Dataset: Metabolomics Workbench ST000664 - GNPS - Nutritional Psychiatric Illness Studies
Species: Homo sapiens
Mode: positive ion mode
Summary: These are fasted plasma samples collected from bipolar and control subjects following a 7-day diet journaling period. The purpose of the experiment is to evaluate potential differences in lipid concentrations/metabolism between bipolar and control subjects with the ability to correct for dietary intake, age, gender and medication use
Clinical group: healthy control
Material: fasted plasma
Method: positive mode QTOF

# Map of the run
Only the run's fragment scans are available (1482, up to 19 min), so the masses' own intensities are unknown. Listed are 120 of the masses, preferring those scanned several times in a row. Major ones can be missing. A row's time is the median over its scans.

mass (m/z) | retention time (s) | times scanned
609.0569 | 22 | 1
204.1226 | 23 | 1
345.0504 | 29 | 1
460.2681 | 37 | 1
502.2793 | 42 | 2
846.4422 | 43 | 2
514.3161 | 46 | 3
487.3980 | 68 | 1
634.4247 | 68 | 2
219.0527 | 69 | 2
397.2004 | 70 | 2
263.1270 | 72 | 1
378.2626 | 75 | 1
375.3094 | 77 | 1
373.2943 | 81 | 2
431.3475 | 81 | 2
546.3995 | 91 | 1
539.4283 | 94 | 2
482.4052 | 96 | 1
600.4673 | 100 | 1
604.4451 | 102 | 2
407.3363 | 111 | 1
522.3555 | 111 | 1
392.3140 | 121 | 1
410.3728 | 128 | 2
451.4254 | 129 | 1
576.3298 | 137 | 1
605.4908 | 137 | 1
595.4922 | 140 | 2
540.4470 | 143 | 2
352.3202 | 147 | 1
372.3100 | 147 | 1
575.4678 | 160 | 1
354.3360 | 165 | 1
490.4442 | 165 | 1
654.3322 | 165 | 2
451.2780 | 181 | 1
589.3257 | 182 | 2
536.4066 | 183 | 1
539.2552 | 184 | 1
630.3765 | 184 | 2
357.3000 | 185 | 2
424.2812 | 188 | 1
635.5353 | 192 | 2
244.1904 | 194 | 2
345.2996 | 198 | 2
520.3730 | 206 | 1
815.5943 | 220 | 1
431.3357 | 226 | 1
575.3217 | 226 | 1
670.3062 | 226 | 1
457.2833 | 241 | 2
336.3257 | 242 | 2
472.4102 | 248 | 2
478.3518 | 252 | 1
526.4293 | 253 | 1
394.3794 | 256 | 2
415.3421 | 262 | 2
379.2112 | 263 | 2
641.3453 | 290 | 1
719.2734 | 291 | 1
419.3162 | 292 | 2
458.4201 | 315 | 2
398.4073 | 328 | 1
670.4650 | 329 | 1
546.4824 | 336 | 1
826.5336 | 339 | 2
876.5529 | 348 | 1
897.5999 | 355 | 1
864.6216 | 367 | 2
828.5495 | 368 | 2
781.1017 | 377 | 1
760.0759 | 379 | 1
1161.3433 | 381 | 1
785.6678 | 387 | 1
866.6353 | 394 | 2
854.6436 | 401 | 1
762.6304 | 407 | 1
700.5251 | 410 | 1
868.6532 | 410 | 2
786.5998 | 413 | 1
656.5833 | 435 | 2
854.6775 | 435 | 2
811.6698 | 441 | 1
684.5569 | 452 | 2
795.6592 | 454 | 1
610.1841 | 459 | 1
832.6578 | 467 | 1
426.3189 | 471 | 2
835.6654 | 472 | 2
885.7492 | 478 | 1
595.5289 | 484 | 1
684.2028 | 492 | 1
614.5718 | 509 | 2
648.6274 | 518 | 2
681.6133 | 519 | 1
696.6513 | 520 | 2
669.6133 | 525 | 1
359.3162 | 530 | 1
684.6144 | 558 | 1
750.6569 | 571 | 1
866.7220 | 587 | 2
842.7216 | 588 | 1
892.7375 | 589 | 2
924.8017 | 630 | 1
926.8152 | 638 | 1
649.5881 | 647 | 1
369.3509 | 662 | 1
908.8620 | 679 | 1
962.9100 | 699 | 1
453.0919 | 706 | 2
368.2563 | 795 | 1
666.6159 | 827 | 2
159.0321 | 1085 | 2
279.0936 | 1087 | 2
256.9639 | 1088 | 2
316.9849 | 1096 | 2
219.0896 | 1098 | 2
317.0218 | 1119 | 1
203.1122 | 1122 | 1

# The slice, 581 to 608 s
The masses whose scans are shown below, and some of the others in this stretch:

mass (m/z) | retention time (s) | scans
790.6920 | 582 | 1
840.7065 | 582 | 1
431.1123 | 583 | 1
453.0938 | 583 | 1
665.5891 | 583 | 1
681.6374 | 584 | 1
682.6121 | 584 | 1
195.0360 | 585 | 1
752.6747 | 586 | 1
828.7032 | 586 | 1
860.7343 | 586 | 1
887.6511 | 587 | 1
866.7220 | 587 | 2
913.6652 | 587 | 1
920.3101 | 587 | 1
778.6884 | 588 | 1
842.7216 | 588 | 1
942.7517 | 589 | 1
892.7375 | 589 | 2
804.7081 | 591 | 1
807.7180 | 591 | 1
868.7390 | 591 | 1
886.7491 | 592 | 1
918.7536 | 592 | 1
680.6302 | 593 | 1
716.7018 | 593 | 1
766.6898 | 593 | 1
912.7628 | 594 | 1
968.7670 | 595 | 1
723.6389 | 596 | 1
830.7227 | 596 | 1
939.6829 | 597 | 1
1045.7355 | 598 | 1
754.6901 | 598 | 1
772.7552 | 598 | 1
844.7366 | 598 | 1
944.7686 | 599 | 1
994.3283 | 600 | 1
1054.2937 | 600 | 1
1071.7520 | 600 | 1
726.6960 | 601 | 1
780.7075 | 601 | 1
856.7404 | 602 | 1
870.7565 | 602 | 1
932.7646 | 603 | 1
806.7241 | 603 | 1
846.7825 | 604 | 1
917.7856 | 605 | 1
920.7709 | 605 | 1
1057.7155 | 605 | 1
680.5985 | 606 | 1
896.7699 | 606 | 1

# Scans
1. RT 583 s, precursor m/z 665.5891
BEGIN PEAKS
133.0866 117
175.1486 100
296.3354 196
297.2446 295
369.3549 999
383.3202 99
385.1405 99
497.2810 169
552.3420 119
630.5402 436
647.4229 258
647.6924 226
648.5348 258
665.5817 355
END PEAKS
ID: Ion formula probably C45H77O3+.

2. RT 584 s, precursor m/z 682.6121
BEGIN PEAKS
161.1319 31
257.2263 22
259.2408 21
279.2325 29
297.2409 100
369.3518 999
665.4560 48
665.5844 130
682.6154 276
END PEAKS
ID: [M+NH4]+ of CE 18:2;O, C45H76O3. Confidence 0.99.
Annotated peaks:
682.6154 = C45H80NO3+ (precursor)
665.5844 = C45H77O3+ loss of NH3
369.3518 = C27H45+
297.2409 = C18H33O3+

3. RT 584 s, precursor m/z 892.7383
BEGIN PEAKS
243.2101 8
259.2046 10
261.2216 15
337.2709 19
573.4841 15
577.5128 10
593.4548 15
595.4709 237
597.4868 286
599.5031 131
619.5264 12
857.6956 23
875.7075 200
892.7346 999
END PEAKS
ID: Level 3: TG 54:8 | C57H94O6 | [M+NH4]+.
Annotated peaks:
892.7346 = C57H98NO6+ (precursor)
875.7075 = C57H95O6+ loss of NH3
619.5264 = C39H71O5+
599.5031 = C39H67O4+
597.4868 = C39H65O4+
595.4709 = C39H63O4+
593.4548 = C39H61O4+
261.2216 = C18H29O+

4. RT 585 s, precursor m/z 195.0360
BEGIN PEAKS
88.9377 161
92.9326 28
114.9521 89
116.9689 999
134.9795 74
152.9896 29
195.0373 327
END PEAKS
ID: Likely inorganic or metal-containing ion. Confidence 0.80.

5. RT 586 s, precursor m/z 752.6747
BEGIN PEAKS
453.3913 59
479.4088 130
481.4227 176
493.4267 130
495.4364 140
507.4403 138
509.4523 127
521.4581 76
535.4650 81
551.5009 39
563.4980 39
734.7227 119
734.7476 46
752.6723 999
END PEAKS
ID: Lipid: TG 43:1 (C46H86O6, [M+NH4]+).
Annotated peaks:
752.6723 = C46H90NO6+ (precursor)
551.5009 = C35H67O4+
521.4581 = C33H61O4+
507.4403 = C32H59O4+
493.4267 = C31H57O4+
481.4227 = C30H57O4+
479.4088 = C30H55O4+
453.3913 = C28H53O4+

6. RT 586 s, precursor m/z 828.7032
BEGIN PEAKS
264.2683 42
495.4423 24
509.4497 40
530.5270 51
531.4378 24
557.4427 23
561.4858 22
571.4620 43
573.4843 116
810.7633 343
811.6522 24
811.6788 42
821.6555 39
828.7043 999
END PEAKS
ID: Composition C52H94NO6+; not identified further.

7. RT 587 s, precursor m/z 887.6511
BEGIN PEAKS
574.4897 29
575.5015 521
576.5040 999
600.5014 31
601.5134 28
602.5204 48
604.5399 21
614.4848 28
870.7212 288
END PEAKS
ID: Ion formula probably C55H92KO6+. Another ion of the same compound would help confirm this. Confidence 0.52.
Annotated peaks:
576.5040 = C39H69K+•
575.5015 = C37H67O4+

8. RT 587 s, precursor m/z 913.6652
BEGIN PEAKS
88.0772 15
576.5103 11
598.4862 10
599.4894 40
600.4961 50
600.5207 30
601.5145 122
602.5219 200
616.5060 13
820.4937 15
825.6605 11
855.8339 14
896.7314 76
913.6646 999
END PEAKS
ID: Comes out with scan 3, and the two masses fit one molecule, C57H94O6, as [M+NH4]+ there and [M+K]+ here. So this ion is probably C57H94KO6+.
Annotated peaks:
913.6646 = C57H94KO6+ (precursor)
602.5219 = C41H71K+•
601.5145 = C41H70K+

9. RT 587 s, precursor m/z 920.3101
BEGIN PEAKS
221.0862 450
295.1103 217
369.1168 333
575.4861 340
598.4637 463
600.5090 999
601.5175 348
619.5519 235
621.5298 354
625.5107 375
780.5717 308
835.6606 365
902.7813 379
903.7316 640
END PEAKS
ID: Likely siloxane background ion. This scan alone may not settle the call. Confidence 0.93.

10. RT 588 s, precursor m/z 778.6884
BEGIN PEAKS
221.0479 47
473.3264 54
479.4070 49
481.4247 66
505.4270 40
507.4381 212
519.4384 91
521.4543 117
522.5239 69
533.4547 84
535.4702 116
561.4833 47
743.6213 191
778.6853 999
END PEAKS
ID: Formula only (level 4): ion C48H92NO6+; adduct uncertain.
Annotated peaks:
778.6853 = C48H92NO6+ (precursor)
535.4702 = C34H63O4+
533.4547 = C34H61O4+
522.5239 = C34H68NO2+
521.4543 = C33H61O4+
519.4384 = C33H59O4+
507.4381 = C32H59O4+
505.4270 = C32H57O4+
481.4247 = C30H57O4+
479.4070 = C30H55O4+

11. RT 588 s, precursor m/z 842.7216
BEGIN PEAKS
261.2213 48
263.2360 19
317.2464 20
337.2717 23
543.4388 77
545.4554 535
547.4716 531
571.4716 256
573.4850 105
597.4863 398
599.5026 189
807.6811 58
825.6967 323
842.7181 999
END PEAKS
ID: triacylglycerol; TG 50:5; C53H92O6; [M+NH4]+.
Annotated peaks:
842.7181 = C53H96NO6+ (precursor)
825.6967 = C53H93O6+ loss of NH3
599.5026 = C39H67O4+
597.4863 = C39H65O4+
573.4850 = C37H65O4+
571.4716 = C37H63O4+
547.4716 = C35H63O4+
545.4554 = C35H61O4+
543.4388 = C35H59O4+
261.2213 = C18H29O+

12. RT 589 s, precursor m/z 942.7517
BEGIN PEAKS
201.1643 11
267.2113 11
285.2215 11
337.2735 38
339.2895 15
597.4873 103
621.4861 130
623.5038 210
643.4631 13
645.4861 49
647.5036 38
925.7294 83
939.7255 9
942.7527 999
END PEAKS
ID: triacylglycerol; TG 58:11; C61H96O6; [M+NH4]+. Sum composition; the individual chains are not resolved.
Annotated peaks:
942.7527 = C61H100NO6+ (precursor)
925.7294 = C61H97O6+ loss of NH3
647.5036 = C43H67O4+
645.4861 = C43H65O4+
623.5038 = C41H67O4+
621.4861 = C41H65O4+
597.4873 = C39H65O4+
339.2895 = C21H39O3+
337.2735 = C21H37O3+
285.2215 = C20H29O+
267.2113 = C20H27+
201.1643 = C15H21+

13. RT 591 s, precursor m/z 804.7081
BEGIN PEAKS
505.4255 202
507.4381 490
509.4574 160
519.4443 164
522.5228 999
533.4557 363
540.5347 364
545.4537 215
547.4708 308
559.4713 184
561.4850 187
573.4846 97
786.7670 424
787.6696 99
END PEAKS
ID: Composition C50H94NO6+; not identified further. Confidence 0.98. Class: Glycerolipids.
Annotated peaks:
573.4846 = C37H65O4+
561.4850 = C36H65O4+
559.4713 = C36H63O4+
547.4708 = C35H63O4+
545.4537 = C35H61O4+
540.5347 = C34H70NO3+
533.4557 = C34H61O4+
522.5228 = C34H68NO2+
519.4443 = C33H59O4+
509.4574 = C32H61O4+
507.4381 = C32H59O4+
505.4255 = C32H57O4+

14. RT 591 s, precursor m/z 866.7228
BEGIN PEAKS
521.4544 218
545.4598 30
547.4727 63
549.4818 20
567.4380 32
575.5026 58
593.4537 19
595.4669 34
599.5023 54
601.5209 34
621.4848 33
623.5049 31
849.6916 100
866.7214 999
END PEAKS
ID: triacylglycerol; TG 52:7; C55H92O6; [M+NH4]+.
Annotated peaks:
866.7214 = C55H96NO6+ (precursor)
623.5049 = C41H67O4+
621.4848 = C41H65O4+
601.5209 = C39H69O4+
599.5023 = C39H67O4+
593.4537 = C39H61O4+
575.5026 = C37H67O4+
567.4380 = C37H59O4+
547.4727 = C35H63O4+
521.4544 = C33H61O4+

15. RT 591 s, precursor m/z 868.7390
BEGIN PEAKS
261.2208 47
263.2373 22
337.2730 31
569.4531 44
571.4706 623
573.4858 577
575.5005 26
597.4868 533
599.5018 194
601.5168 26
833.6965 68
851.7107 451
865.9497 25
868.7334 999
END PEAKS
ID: Level 3: TG 52:6 | C55H94O6 | [M+NH4]+.
Annotated peaks:
868.7334 = C55H98NO6+ (precursor)
851.7107 = C55H95O6+ loss of NH3
601.5168 = C39H69O4+
599.5018 = C39H67O4+
597.4868 = C39H65O4+
575.5005 = C37H67O4+
573.4858 = C37H65O4+
571.4706 = C37H63O4+
337.2730 = C21H37O3+
261.2208 = C18H29O+

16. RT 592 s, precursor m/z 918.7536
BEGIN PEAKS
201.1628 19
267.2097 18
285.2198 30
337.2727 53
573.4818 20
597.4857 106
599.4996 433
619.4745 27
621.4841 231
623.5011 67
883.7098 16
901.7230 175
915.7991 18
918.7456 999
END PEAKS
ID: triacylglycerol; TG 56:9; C59H96O6; [M+NH4]+. Sum composition; the individual chains are not resolved.
Annotated peaks:
918.7456 = C59H100NO6+ (precursor)
901.7230 = C59H97O6+ loss of NH3
623.5011 = C41H67O4+
619.4745 = C41H63O4+
597.4857 = C39H65O4+
337.2727 = C21H37O3+
285.2198 = C20H29O+
267.2097 = C20H27+
201.1628 = C15H21+

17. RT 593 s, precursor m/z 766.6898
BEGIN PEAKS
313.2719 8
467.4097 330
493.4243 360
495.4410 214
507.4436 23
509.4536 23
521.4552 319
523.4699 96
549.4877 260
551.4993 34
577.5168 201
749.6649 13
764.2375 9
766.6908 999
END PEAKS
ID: triacylglycerol; TG 44:1; C47H88O6; [M+NH4]+.
Annotated peaks:
766.6908 = C47H92NO6+ (precursor)
577.5168 = C37H69O4+
549.4877 = C35H65O4+
523.4699 = C33H63O4+
521.4552 = C33H61O4+
509.4536 = C32H61O4+
507.4436 = C32H59O4+
495.4410 = C31H59O4+
493.4243 = C31H57O4+
467.4097 = C29H55O4+

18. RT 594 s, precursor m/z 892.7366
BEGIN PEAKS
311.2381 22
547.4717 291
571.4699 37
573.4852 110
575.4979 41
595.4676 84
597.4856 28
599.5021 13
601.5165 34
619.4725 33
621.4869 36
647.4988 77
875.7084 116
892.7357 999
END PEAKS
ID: [M+NH4]+ of TG 54:8, C57H94O6 (rule-based lipid annotation).
Annotated peaks:
892.7357 = C57H98NO6+ (precursor)
875.7084 = C57H95O6+ loss of NH3
621.4869 = C41H65O4+
619.4725 = C41H63O4+
601.5165 = C39H69O4+
599.5021 = C39H67O4+
597.4856 = C39H65O4+
573.4852 = C37H65O4+
571.4699 = C37H63O4+
547.4717 = C35H63O4+
311.2381 = C22H31O+

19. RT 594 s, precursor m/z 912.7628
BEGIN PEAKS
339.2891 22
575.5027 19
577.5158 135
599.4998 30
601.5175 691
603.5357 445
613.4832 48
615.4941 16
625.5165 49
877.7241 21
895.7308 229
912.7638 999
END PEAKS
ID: Ion formula probably C57H102NO7+.
Annotated peaks:
912.7638 = C57H102NO7+ (precursor)
625.5165 = C41H69O4+
613.4832 = C39H65O5+
603.5357 = C39H71O4+
601.5175 = C39H69O4+
577.5158 = C37H69O4+

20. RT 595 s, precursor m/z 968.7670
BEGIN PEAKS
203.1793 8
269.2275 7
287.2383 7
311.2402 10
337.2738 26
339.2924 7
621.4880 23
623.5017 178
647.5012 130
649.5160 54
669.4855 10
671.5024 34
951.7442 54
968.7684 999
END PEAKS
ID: Level 3: TG 60:12 | C63H98O6 | [M+NH4]+.
Annotated peaks:
968.7684 = C63H102NO6+ (precursor)
951.7442 = C63H99O6+ loss of NH3
671.5024 = C45H67O4+
669.4855 = C45H65O4+
649.5160 = C43H69O4+
647.5012 = C43H67O4+
623.5017 = C41H67O4+
621.4880 = C41H65O4+
337.2738 = C21H37O3+
203.1793 = C15H23+

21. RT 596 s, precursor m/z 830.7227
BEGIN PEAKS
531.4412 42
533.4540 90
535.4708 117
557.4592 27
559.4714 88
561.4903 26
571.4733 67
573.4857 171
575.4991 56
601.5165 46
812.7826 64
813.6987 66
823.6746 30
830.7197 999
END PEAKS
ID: Level 3: TG 49:4 | C52H92O6 | [M+NH4]+.
Annotated peaks:
830.7197 = C52H96NO6+ (precursor)
813.6987 = C52H93O6+ loss of NH3
601.5165 = C39H69O4+
573.4857 = C37H65O4+
571.4733 = C37H63O4+
561.4903 = C36H65O4+
559.4714 = C36H63O4+
557.4592 = C36H61O4+
535.4708 = C34H63O4+
533.4540 = C34H61O4+
531.4412 = C34H59O4+

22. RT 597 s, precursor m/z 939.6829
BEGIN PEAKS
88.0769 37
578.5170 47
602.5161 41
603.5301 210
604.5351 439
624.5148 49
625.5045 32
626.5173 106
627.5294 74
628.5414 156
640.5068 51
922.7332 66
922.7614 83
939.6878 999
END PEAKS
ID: Ion formula probably C59H96KO6+.
Annotated peaks:
939.6878 = C59H96KO6+ (precursor)
628.5414 = C41H72O4+•
627.5294 = C43H72K+
626.5173 = C43H71K+•
624.5148 = C41H68O4+•
604.5351 = C41H73K+•
603.5301 = C41H72K+
578.5170 = C39H71K+•

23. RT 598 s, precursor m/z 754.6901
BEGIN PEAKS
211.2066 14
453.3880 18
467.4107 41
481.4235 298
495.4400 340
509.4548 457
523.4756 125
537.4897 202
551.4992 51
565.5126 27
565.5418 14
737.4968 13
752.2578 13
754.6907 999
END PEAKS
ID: Lipid: TG 43:0 (C46H88O6, [M+NH4]+).
Annotated peaks:
754.6907 = C46H92NO6+ (precursor)
537.4897 = C34H65O4+
523.4756 = C33H63O4+
509.4548 = C32H61O4+
495.4400 = C31H59O4+
481.4235 = C30H57O4+
467.4107 = C29H55O4+

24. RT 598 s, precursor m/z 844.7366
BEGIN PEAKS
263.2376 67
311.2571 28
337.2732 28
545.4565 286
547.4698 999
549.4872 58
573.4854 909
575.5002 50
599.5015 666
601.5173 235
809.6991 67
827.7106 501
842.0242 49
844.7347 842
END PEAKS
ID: triacylglycerol; TG 50:4; C53H94O6; [M+NH4]+.
Annotated peaks:
844.7347 = C53H98NO6+ (precursor)
827.7106 = C53H95O6+ loss of NH3
809.6991 = C53H93O5+ loss of H2O + NH3
601.5173 = C39H69O4+
599.5015 = C39H67O4+
575.5002 = C37H67O4+
573.4854 = C37H65O4+
549.4872 = C35H65O4+
547.4698 = C35H63O4+
545.4565 = C35H61O4+
263.2376 = C18H31O+

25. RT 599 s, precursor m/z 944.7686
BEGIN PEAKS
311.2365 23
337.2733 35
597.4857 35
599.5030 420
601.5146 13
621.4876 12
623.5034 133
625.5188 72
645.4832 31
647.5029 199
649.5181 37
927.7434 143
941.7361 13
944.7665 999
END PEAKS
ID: [M+NH4]+ of TG 58:10, C61H98O6 (rule-based lipid annotation).
Annotated peaks:
944.7665 = C61H102NO6+ (precursor)
927.7434 = C61H99O6+ loss of NH3
649.5181 = C43H69O4+
647.5029 = C43H67O4+
625.5188 = C41H69O4+
623.5034 = C41H67O4+
599.5030 = C39H67O4+
597.4857 = C39H65O4+
337.2733 = C21H37O3+
311.2365 = C22H31O+

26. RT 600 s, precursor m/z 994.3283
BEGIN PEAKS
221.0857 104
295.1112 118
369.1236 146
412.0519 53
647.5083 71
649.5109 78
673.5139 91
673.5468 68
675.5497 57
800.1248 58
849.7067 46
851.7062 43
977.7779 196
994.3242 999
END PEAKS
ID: Likely siloxane background ion. This scan alone may not settle the call. Confidence 0.93.

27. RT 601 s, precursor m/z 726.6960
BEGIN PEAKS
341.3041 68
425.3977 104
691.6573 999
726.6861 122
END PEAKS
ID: Ion formula probably C45H92NO5+.
Annotated peaks:
691.6573 = C45H87O4+ loss of H2O + NH3
425.3977 = C27H53O3+
341.3041 = C21H41O3+

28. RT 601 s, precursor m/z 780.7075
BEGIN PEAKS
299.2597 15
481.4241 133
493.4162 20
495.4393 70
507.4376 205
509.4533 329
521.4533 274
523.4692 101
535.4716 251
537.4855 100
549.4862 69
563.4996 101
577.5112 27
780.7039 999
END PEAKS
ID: Lipid: TG 45:1 (C48H90O6, [M+NH4]+).
Annotated peaks:
780.7039 = C48H94NO6+ (precursor)
549.4862 = C35H65O4+
537.4855 = C34H65O4+
535.4716 = C34H63O4+
523.4692 = C33H63O4+
495.4393 = C31H59O4+
481.4241 = C30H57O4+
299.2597 = C18H35O3+

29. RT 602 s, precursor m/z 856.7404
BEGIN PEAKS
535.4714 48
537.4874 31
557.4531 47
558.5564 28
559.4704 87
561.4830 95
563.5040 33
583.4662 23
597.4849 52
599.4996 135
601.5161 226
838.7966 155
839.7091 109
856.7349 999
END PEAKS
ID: Lipid: TG 51:5 (C54H94O6, [M+NH4]+).
Annotated peaks:
856.7349 = C54H98NO6+ (precursor)
839.7091 = C54H95O6+ loss of NH3
601.5161 = C39H69O4+
597.4849 = C39H65O4+
563.5040 = C36H67O4+
559.4704 = C36H63O4+
537.4874 = C34H65O4+
535.4714 = C34H63O4+

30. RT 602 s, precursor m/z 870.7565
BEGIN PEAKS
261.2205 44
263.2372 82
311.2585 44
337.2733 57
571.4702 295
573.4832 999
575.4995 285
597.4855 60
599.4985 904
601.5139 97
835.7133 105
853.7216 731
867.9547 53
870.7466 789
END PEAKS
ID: Level 4: C55H100NO6+.
Annotated peaks:
870.7466 = C55H100NO6+ (precursor)
835.7133 = C55H95O5+ loss of H2O + NH3
597.4855 = C39H65O4+
571.4702 = C37H63O4+
337.2733 = C21H37O3+
311.2585 = C19H35O3+
263.2372 = C18H31O+
261.2205 = C18H29O+

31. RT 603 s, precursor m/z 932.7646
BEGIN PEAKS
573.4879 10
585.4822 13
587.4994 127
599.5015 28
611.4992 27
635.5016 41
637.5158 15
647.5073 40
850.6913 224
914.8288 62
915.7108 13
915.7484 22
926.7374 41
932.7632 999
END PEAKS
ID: Formula only (level 4): ion C60H102NO6+; adduct uncertain.
Annotated peaks:
932.7632 = C60H102NO6+ (precursor)
915.7484 = C60H99O6+ loss of NH3
850.6913 = C54H92NO6+ loss of C6H10
647.5073 = C43H67O4+
637.5158 = C42H69O4+
635.5016 = C42H67O4+
599.5015 = C39H67O4+
573.4879 = C37H65O4+

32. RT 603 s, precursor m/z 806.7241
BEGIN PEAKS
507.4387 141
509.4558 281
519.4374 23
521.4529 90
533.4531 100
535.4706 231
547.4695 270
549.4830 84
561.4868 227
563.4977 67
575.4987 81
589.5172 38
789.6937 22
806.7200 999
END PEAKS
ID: triacylglycerol; TG 47:2; C50H92O6; [M+NH4]+.
Annotated peaks:
806.7200 = C50H96NO6+ (precursor)
789.6937 = C50H93O6+ loss of NH3
589.5172 = C38H69O4+
561.4868 = C36H65O4+
547.4695 = C35H63O4+
535.4706 = C34H63O4+
509.4558 = C32H61O4+
507.4387 = C32H59O4+

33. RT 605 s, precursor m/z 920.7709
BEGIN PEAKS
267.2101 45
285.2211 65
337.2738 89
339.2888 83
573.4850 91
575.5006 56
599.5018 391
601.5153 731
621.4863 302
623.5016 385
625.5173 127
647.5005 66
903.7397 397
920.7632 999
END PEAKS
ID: Lipid: TG 56:8 (C59H98O6, [M+NH4]+).
Annotated peaks:
920.7632 = C59H102NO6+ (precursor)
903.7397 = C59H99O6+ loss of NH3
647.5005 = C43H67O4+
625.5173 = C41H69O4+
623.5016 = C41H67O4+
621.4863 = C41H65O4+
599.5018 = C39H67O4+
575.5006 = C37H67O4+
573.4850 = C37H65O4+
339.2888 = C21H39O3+
337.2738 = C21H37O3+
285.2211 = C20H29O+
267.2101 = C20H27+

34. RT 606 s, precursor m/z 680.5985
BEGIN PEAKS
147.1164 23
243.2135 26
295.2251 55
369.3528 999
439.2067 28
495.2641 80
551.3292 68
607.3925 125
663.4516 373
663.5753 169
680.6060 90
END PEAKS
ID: C45H78NO3+; most likely C45H74O3 as [M+NH4]+. No structure assigned. Confidence 1.00. Class: Steroids and steroid derivatives.
Annotated peaks:
680.6060 = C45H78NO3+ (precursor)
663.5753 = C45H75O3+ loss of NH3
369.3528 = C27H45+
295.2251 = C18H31O3+

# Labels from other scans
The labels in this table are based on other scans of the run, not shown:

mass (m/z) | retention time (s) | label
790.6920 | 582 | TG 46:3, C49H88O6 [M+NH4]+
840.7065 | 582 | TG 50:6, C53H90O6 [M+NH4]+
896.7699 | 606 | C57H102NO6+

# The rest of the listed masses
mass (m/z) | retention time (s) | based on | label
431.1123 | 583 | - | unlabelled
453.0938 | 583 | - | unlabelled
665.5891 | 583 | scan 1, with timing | probably [M+H]+ of the molecule that gives 682.6121 (CE 18:2;O)
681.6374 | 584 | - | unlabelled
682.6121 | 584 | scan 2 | CE 18:2;O, C45H76O3 [M+NH4]+
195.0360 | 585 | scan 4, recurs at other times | probably an inorganic or metal-containing ion (perhaps background, or a peak's tail)
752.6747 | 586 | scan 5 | TG 43:1, C46H86O6 [M+NH4]+
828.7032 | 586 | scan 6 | probably C52H94NO6+
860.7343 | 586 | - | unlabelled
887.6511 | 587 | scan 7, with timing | probably [M+K]+ of the molecule that gives 866.7220 (TG 52:7)
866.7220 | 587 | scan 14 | TG 52:7, C55H92O6 [M+NH4]+
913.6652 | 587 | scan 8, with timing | probably [M+K]+ of the molecule that gives 892.7375 (TG 54:8)
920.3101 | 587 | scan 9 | probably a siloxane background ion
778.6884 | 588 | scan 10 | C48H92NO6+
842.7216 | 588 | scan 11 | TG 50:5, C53H92O6 [M+NH4]+
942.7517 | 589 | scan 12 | TG 58:11, C61H96O6 [M+NH4]+
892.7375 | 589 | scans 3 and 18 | TG 54:8, C57H94O6 [M+NH4]+
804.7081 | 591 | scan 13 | C50H94NO6+
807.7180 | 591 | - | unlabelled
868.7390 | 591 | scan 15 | TG 52:6, C55H94O6 [M+NH4]+
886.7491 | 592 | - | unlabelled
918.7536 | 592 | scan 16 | TG 56:9, C59H96O6 [M+NH4]+
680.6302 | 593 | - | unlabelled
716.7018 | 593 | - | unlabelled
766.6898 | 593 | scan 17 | TG 44:1, C47H88O6 [M+NH4]+
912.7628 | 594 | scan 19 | tentatively C57H102NO7+
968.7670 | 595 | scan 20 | TG 60:12, C63H98O6 [M+NH4]+
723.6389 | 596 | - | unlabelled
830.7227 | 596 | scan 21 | TG 49:4, C52H92O6 [M+NH4]+
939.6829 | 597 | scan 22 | tentatively C59H96KO6+
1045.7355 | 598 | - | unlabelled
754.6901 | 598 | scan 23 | TG 43:0, C46H88O6 [M+NH4]+
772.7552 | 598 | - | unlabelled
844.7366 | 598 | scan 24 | TG 50:4, C53H94O6 [M+NH4]+
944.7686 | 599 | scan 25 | TG 58:10, C61H98O6 [M+NH4]+
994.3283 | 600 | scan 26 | probably a siloxane background ion
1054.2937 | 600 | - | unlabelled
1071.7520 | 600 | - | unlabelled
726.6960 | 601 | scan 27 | tentatively C45H92NO5+
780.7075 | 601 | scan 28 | TG 45:1, C48H90O6 [M+NH4]+
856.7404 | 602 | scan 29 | TG 51:5, C54H94O6 [M+NH4]+
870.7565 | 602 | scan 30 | C55H100NO6+
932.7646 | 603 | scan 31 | C60H102NO6+
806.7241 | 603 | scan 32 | TG 47:2, C50H92O6 [M+NH4]+
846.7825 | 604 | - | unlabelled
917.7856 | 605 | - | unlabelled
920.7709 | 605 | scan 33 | TG 56:8, C59H98O6 [M+NH4]+
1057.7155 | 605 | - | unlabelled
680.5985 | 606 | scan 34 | probably C45H74O3 [M+NH4]+

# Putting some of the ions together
- At 584 s, 2 masses probably come from one molecule, CE 18:2;O (C45H76O3): 682.6121 [M+NH4]+ and 665.5891 [M+H]+.
- At 587 s, 2 masses probably come from one molecule, TG 52:7 (C55H92O6): 866.7220 [M+NH4]+ and 887.6511 [M+K]+.
- At 589 s, 2 masses probably come from one molecule, TG 54:8 (C57H94O6): 892.7375 [M+NH4]+ and 913.6652 [M+K]+.